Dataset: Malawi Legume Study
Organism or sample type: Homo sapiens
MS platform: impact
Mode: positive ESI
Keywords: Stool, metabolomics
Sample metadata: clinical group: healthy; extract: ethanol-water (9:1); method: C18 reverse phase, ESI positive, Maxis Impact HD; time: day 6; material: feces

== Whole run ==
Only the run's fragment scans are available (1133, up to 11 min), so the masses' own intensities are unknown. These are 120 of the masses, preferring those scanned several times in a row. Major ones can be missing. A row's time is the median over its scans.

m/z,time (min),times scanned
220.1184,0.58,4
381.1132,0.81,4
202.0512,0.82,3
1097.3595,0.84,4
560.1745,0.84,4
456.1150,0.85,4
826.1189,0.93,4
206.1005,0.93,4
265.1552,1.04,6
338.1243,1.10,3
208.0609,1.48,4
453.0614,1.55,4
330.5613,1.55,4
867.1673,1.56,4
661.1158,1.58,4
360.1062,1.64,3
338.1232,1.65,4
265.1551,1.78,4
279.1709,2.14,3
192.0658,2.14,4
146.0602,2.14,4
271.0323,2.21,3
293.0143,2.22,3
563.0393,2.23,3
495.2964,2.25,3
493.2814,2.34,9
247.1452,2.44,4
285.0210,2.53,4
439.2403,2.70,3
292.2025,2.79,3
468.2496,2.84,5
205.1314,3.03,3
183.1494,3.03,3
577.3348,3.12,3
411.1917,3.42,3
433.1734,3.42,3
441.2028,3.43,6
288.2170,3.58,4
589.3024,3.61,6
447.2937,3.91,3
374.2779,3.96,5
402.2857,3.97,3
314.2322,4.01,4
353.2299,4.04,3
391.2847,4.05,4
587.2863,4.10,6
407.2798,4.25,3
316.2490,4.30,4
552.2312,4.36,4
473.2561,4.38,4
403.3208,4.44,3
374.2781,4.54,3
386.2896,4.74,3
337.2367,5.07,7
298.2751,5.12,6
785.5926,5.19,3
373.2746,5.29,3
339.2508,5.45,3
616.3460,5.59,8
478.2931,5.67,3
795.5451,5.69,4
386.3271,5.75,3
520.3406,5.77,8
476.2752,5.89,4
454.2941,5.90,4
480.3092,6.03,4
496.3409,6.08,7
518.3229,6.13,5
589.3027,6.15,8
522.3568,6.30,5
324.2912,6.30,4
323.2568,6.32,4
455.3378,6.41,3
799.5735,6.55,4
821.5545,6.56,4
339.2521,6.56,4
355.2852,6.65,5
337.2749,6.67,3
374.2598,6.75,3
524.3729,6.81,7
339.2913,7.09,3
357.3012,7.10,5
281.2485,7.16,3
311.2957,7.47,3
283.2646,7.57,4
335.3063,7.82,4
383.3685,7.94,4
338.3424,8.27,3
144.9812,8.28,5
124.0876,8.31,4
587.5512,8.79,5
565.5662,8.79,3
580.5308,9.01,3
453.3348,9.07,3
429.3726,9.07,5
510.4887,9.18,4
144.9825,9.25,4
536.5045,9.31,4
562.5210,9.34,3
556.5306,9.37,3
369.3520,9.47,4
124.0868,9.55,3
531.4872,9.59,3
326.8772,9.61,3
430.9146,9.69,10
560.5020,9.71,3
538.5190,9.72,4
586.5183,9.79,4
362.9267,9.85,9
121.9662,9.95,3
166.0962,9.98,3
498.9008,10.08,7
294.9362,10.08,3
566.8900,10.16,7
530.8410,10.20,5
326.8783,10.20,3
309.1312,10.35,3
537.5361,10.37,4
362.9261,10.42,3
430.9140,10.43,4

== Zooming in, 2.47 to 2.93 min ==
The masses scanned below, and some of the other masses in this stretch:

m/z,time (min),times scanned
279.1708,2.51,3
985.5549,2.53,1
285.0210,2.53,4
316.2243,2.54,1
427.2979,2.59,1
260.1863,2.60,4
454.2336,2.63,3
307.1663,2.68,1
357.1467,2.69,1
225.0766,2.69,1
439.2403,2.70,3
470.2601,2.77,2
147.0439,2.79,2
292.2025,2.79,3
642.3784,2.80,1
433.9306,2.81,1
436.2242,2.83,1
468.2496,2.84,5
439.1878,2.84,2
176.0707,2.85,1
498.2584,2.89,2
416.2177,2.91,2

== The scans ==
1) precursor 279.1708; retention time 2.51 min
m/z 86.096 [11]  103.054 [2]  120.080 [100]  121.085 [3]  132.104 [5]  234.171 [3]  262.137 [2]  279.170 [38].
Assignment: [M+H]+ of C15H22N2O3; a weak lead is H-Phe-Leu-OH, CC(C)CC(NC(=O)C(N)Cc1ccccc1)C(=O)O or something close to it. Class: Carboxylic acids and derivatives.
Peak formulas, by exact mass: 86.096 C5H12N+ | 120.080 C8H10N+ | 279.170 C15H23N2O3+ (precursor)

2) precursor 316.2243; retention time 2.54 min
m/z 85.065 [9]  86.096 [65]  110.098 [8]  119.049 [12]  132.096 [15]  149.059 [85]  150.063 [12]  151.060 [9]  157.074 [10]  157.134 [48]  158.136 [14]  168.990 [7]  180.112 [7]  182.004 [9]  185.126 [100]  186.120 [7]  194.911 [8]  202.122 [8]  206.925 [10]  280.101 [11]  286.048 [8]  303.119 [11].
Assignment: C15H30N3O4+; most likely C15H29N3O4 as [M+H]+. No structure assigned. This scan alone may not settle the call.
Possible structures for C15H29N3O4 [M+H]+ (probability): Ala-Leu-Leu, CC(C)CC(NC(=O)C(CC(C)C)NC(=O)C(C)N)C(=O)O, p=0.10 | Ala-Leu-Ile, CCC(C)C(NC(=O)C(CC(C)C)NC(=O)C(C)N)C(=O)O, p=0.04 | Ala-Ile-Ile, CCC(C)C(NC(=O)C(NC(=O)C(C)N)C(C)CC)C(=O)O, p=0.03 | Ala-Ile-Leu, CCC(C)C(NC(=O)C(C)N)C(=O)NC(CC(C)C)C(=O)O, p=0.03 | not listed, p=0.80
Peak formulas, by exact mass: 85.065 C5H9O+ | 86.096 C5H12N+ | 119.049 C8H7O+ | 157.134 C8H17N2O+ | 202.122 C13H16NO+

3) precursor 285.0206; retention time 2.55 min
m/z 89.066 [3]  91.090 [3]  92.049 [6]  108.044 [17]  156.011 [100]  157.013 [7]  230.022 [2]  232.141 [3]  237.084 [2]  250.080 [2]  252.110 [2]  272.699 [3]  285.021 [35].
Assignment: [M+H]+ of C10H9ClN4O2S; best candidate, uncertain: Sulfachloropyridazine, Nc1ccc(S(=O)(=O)Nc2ccc(Cl)nn2)cc1. Class: Benzene and substituted derivatives. This scan alone may not settle the call.
Possible structures for C10H9ClN4O2S [M+H]+ (probability): Sulfachloropyridazine, Nc1ccc(S(=O)(=O)Nc2ccc(Cl)nn2)cc1, p=0.52 | Sulfaclozine, Nc1ccc(S(=O)(=O)Nc2cncc(Cl)n2)cc1, p=0.34 | sulfachlorpyrazine, Nc1ccc(S(=O)(=O)Nc2cnc(Cl)cn2)cc1, p=0.03 | not listed, p=0.11
Peak formulas, by exact mass: 92.049 C6H6N+ | 108.044 C6H6NO+ | 156.011 C6H6NO2S+ | 285.021 C10H10ClN4O2S+ (precursor)

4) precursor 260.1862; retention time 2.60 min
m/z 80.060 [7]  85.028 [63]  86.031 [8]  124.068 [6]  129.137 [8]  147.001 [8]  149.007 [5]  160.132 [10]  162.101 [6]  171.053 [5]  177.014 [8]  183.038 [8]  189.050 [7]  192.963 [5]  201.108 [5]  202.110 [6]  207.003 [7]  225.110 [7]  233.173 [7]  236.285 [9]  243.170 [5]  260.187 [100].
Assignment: Ion formula probably C13H26NO4+.

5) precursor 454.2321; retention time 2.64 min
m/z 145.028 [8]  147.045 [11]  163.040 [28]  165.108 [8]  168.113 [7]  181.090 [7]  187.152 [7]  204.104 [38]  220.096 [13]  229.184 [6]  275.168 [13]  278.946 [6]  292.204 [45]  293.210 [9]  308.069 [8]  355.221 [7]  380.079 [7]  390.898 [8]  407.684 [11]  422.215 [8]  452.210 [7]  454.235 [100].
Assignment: Ion formula probably C25H32N3O5+.

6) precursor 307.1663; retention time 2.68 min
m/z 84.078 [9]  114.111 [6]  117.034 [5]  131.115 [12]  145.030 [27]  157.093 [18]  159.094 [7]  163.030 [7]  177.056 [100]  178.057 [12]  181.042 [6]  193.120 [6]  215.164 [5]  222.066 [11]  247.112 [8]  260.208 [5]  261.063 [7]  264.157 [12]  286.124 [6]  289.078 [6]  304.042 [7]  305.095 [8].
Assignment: [M+H]+ of C16H22N2O4; a weak lead is COc1cc(C=CC(=O)NCCCCNC(C)=O)ccc1O or something close to it. Class: Cinnamic acids and derivatives.
Possible structures for C16H22N2O4 [M+H]+ (probability): COc1cc(C=CC(=O)NCCCCNC(C)=O)ccc1O, p=0.22 | not listed, p=0.78
Peak formulas, by exact mass: 117.034 C8H5O+ | 145.030 C9H5O2+ | 177.056 C10H9O3+

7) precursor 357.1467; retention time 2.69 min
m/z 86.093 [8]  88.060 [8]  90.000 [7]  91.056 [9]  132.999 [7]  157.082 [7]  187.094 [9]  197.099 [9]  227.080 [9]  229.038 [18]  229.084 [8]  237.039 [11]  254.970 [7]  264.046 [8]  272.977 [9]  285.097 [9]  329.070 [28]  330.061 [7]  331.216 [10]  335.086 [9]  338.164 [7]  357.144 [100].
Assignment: Ion formula probably C19H21N2O5+. This scan alone may not settle the call.

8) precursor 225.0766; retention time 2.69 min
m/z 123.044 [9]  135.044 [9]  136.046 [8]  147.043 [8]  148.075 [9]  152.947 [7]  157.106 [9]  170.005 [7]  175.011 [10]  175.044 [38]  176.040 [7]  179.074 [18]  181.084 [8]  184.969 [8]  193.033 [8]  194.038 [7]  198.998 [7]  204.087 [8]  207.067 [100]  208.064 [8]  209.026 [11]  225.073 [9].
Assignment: C11H13O5+; most likely C11H12O5 as [M+H]+. No structure assigned.

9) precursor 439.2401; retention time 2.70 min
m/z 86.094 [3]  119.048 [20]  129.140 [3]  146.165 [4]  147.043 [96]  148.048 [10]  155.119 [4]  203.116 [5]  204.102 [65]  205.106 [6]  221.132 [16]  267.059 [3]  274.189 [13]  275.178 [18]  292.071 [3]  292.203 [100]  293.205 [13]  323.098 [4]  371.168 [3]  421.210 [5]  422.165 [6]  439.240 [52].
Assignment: Ion formula probably C25H32N3O4+. The selected precursor is its M+1 isotope peak.

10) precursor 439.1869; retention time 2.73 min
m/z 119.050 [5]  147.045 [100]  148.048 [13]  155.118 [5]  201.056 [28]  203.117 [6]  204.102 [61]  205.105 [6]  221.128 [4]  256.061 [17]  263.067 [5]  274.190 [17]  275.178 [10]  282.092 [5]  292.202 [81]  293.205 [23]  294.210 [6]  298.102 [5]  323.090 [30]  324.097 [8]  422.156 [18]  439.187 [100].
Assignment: C24H27N2O6+; most likely C24H26N2O6 as [M+H]+. No structure assigned. This scan alone may not settle the call.
Peak formulas, by exact mass: 119.050 C8H7O+ | 147.045 C9H7O2+ | 155.118 C8H15N2O+ | 201.056 C12H9O3+ | 203.117 C12H15N2O+ | 204.102 C12H14NO2+ | 256.061 C14H10NO4+ | 263.067 C12H11N2O5+ | 323.090 C19H15O5+ | 439.187 C24H27N2O6+ (precursor)

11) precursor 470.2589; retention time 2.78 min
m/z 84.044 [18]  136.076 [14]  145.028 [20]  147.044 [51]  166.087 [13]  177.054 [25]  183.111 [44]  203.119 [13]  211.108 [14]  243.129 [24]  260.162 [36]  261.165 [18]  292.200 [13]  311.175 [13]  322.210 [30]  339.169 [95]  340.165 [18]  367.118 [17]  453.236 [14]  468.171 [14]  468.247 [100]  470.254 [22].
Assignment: Ion formula probably C21H36N5O7+. This scan alone may not settle the call.
Peak formulas, by exact mass: 84.044 C4H6NO+ | 136.076 C8H10NO+ | 145.028 C9H5O2+ | 147.044 C9H7O2+ | 166.087 C9H12NO2+ | 203.119 C12H15N2O+ | 211.108 C10H15N2O3+ | 243.129 C6H19N4O6+ | 260.162 C11H22N3O4+ | 311.175 C19H23N2O2+ | 322.210 C12H28N5O5+ | 340.165 C19H22N3O3+ | 453.236 C21H33N4O7+

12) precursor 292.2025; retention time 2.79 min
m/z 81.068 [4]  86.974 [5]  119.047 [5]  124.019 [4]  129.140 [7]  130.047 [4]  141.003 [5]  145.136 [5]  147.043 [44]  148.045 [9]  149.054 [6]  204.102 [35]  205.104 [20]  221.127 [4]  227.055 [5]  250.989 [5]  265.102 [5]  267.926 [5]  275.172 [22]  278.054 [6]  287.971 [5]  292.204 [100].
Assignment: Ion formula probably C16H26N3O2+. Possibly formed in the source.

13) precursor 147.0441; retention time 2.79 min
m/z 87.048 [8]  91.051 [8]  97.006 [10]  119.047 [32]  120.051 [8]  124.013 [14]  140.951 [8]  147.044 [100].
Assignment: Ion formula probably C9H7O2+. This scan alone may not settle the call.

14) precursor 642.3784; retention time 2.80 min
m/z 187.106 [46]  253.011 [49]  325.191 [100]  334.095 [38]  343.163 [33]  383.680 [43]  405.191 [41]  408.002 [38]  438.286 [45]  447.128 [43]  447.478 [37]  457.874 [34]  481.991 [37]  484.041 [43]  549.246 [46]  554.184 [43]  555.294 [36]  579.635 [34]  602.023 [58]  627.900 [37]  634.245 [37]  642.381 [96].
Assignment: Ion formula probably C29H52N7O9+. This scan alone may not settle the call. Some main peaks are unassigned, so the spectrum may be mixed.

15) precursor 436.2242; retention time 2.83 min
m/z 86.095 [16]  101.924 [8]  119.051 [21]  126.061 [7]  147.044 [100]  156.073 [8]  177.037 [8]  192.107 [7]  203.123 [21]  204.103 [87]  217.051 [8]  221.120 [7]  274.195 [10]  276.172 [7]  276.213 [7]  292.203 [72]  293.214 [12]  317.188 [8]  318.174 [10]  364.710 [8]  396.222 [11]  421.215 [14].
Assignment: C25H30N3O4+; most likely C25H29N3O4 as [M+H]+. No structure assigned.
Peak formulas, by exact mass: 86.095 C5H12N+ | 147.044 C9H7O2+ | 204.103 C12H14NO2+ | 217.051 C12H9O4+

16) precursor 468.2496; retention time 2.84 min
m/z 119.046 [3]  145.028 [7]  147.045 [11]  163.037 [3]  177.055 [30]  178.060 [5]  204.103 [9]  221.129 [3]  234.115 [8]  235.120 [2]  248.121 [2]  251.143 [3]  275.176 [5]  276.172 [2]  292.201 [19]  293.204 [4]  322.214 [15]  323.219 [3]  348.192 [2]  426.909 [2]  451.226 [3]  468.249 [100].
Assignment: [M+H]+ of C26H33N3O5; a weak lead is COc1cc(C=CC(=O)NCCCCN(CCCN)C(=O)C=Cc2ccc(O)cc2)ccc1O or something close to it. Class: Cinnamic acids and derivatives.
Possible structures for C26H33N3O5 [M+H]+ (probability): COc1cc(C=CC(=O)NCCCCN(CCCN)C(=O)C=Cc2ccc(O)cc2)ccc1O, p=0.11 | COc1cc(C=CC(=O)NCCCCNCCCNC(=O)C=Cc2ccc(O)cc2)ccc1O, p=0.11 | COc1cc(C=CC(=O)N(CCCCN)CCCNC(=O)C=Cc2ccc(O)cc2)ccc1O, p=0.10 | COc1cc(C=CC(=O)NCCCNCCCCNC(=O)C=Cc2ccc(O)cc2)ccc1O, p=0.05 | not listed, p=0.63
Peak formulas, by exact mass: 119.046 C3H7N2O3+ | 145.028 C9H5O2+ | 147.045 C9H7O2+ | 177.055 C10H9O3+ | 204.103 C12H14NO2+ | 221.129 C12H17N2O2+ | 251.143 C18H19O+ | 275.176 C16H23N2O2+ | 276.172 C15H22N3O2+ | 292.201 C16H26N3O2+ | 322.214 C17H28N3O3+ | 348.192 C18H26N3O4+ | 451.226 C26H31N2O5+ | 468.249 C26H34N3O5+ (precursor)

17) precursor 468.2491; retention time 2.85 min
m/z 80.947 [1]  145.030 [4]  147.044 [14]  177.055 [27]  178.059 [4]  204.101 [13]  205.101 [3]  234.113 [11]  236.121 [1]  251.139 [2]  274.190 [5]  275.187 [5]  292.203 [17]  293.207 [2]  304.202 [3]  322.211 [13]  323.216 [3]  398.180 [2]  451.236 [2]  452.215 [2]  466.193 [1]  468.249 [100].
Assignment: C26H34N3O5+; most likely C26H33N3O5 as [M+H]+. No structure assigned.
Possible structures for C26H33N3O5 [M+H]+ (probability): COc1cc(C=CC(=O)N(CCCCN)CCCNC(=O)C=Cc2ccc(O)cc2)ccc1O, p=0.08 | COc1cc(C=CC(=O)NCCCNCCCCNC(=O)C=Cc2ccc(O)cc2)ccc1O, p=0.06 | COc1cc(C=CC(=O)NCCCCNCCCNC(=O)C=Cc2ccc(O)cc2)ccc1O, p=0.06 | COc1cc(C=CC(=O)NCCCN(CCCCN)C(=O)C=Cc2ccc(O)cc2)ccc1O, p=0.03 | not listed, p=0.77
Peak formulas, by exact mass: 147.044 C9H7O2+ | 177.055 C10H9O3+ | 204.101 C12H14NO2+ | 205.101 C16H13+ | 234.113 C13H16NO3+ | 251.139 C13H19N2O3+ | 274.190 C16H24N3O+ | 275.187 C14H27O5+ | 292.203 C16H26N3O2+ | 304.202 C17H26N3O2+ | 322.211 C17H28N3O3+ | 452.215 C25H30N3O5+ | 468.249 C26H34N3O5+ (precursor)

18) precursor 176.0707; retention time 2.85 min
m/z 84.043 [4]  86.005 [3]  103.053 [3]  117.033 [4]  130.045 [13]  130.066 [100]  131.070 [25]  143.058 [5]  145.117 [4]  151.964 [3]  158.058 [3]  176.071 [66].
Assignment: C10H10NO2+; most likely C10H9NO2 as [M+H]+. No structure assigned.
Possible structures for C10H9NO2 [M+H]+ (probability): Indole-3-acetic acid, O=C(O)Cc1c[nH]c2ccccc12, p=0.31 | Indole-2-acetic acid, O=C(O)Cc1cc2ccccc2[nH]1, p=0.12 | not listed, p=0.57
Peak formulas, by exact mass: 117.033 C8H5O+ | 130.066 C9H8N+ | 176.071 C10H10NO2+ (precursor)

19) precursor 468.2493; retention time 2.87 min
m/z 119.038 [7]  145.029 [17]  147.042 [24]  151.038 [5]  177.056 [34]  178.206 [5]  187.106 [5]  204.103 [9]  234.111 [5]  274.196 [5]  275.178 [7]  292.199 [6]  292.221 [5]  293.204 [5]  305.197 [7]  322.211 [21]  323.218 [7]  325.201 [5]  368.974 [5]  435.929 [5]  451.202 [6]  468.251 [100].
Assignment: [M+H]+ of C26H33N3O5; a weak lead is COc1cc(C=CC(=O)NCCCCNCCCNC(=O)C=Cc2ccc(O)cc2)ccc1O or something close to it.
Possible structures for C26H33N3O5 [M+H]+ (probability): COc1cc(C=CC(=O)NCCCCNCCCNC(=O)C=Cc2ccc(O)cc2)ccc1O, p=0.22 | COc1cc(C=CC(=O)N(CCCCN)CCCNC(=O)C=Cc2ccc(O)cc2)ccc1O, p=0.12 | COc1cc(C=CC(=O)N(CCCN)CCCCNC(=O)C=Cc2ccc(O)cc2)ccc1O, p=0.11 | COc1cc(C=CC(=O)NCCCNCCCCNC(=O)C=Cc2ccc(O)cc2)ccc1O, p=0.10 | COc1cc(C=CC(=O)NCCCCN(CCCN)C(=O)C=Cc2ccc(O)cc2)ccc1O, p=0.08 | not listed, p=0.37
Peak formulas, by exact mass: 145.029 C9H5O2+ | 177.056 C10H9O3+ | 204.103 C12H14NO2+ | 234.111 C13H16NO3+ | 275.178 C21H23+ | 293.204 C20H25N2+ | 322.211 C17H28N3O3+ | 325.201 C18H29O5+ | 468.251 C26H34N3O5+ (precursor)

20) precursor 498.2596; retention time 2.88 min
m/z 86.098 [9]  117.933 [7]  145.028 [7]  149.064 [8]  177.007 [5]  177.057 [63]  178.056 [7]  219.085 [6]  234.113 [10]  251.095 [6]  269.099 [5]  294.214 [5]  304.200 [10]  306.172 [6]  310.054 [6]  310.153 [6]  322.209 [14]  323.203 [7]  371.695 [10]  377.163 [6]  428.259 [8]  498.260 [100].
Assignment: [M+H]+ of C27H35N3O6; a weak lead is Di-feruloyl-spermidine, COc1cc(C=CC(=O)NCCCCNCCCNC(=O)C=Cc2ccc(O)c(OC)c2)ccc1O or something close to it.
Possible structures for C27H35N3O6 [M+H]+ (probability): Di-feruloyl-spermidine, COc1cc(C=CC(=O)NCCCCNCCCNC(=O)C=Cc2ccc(O)c(OC)c2)ccc1O, p=0.36 | COc1cc(C=CC(=O)NCCCCN(CCCN)C(=O)C=Cc2ccc(O)c(OC)c2)ccc1O, p=0.04 | not listed, p=0.60
Peak formulas, by exact mass: 145.028 C9H5O2+ | 234.113 C13H16NO3+ | 310.153 C18H20N3O2+ | 323.203 C22H27O2+ | 498.260 C27H36N3O6+ (precursor)

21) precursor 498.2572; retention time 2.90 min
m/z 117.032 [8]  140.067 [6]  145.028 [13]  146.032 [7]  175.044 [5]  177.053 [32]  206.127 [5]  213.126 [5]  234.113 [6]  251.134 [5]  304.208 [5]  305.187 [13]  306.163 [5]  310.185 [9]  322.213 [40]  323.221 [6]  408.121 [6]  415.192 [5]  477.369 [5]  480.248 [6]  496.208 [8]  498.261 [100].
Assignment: [M+H]+ of C27H35N3O6; a weak lead is Di-feruloyl-spermidine, COc1cc(C=CC(=O)NCCCCNCCCNC(=O)C=Cc2ccc(O)c(OC)c2)ccc1O or something close to it.
Possible structures for C27H35N3O6 [M+H]+ (probability): Di-feruloyl-spermidine, COc1cc(C=CC(=O)NCCCCNCCCNC(=O)C=Cc2ccc(O)c(OC)c2)ccc1O, p=0.34 | not listed, p=0.66
Peak formulas, by exact mass: 145.028 C9H5O2+ | 234.113 C13H16NO3+ | 304.208 C22H26N+ | 305.187 C17H25N2O3+ | 322.213 C17H28N3O3+ | 323.221 C19H31O4+ | 480.248 C27H34N3O5+ | 498.261 C27H36N3O6+ (precursor)

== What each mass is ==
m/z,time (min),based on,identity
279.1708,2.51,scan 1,"tentatively H-Phe-Leu-OH or an isomer, C15H22N2O3 [M+H]+"
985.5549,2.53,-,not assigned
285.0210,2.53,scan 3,"tentatively Sulfachloropyridazine, C10H9ClN4O2S [M+H]+, often an added standard"
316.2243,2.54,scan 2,probably C15H29N3O4 [M+H]+
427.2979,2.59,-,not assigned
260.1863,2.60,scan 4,tentatively C13H26NO4+
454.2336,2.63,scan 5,tentatively C25H32N3O5+
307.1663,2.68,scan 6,"tentatively COc1cc(C=CC(=O)NCCCCNC(C)=O)ccc1O or an isomer, C16H22N2O4 [M+H]+"
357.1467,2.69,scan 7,tentatively C19H21N2O5+
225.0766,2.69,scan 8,probably C11H12O5 [M+H]+
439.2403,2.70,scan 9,perhaps an isotope peak of C25H32N3O4+
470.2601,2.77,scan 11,tentatively C21H36N5O7+
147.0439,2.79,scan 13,tentatively C9H7O2+
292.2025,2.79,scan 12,tentatively C16H26N3O2+
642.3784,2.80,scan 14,tentatively C29H52N7O9+ (the spectrum may be mixed)
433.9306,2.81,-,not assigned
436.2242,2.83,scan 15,probably C25H29N3O4 [M+H]+
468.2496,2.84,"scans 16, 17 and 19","tentatively COc1cc(C=CC(=O)NCCCCN(CCCN)C(=O)C=Cc2ccc(O)cc2)ccc1O or an isomer, C26H33N3O5 [M+H]+"
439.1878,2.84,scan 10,probably C24H26N2O6 [M+H]+
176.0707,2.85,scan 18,probably C10H9NO2 [M+H]+
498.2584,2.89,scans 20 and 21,"tentatively Di-feruloyl-spermidine or an isomer, C27H35N3O6 [M+H]+"
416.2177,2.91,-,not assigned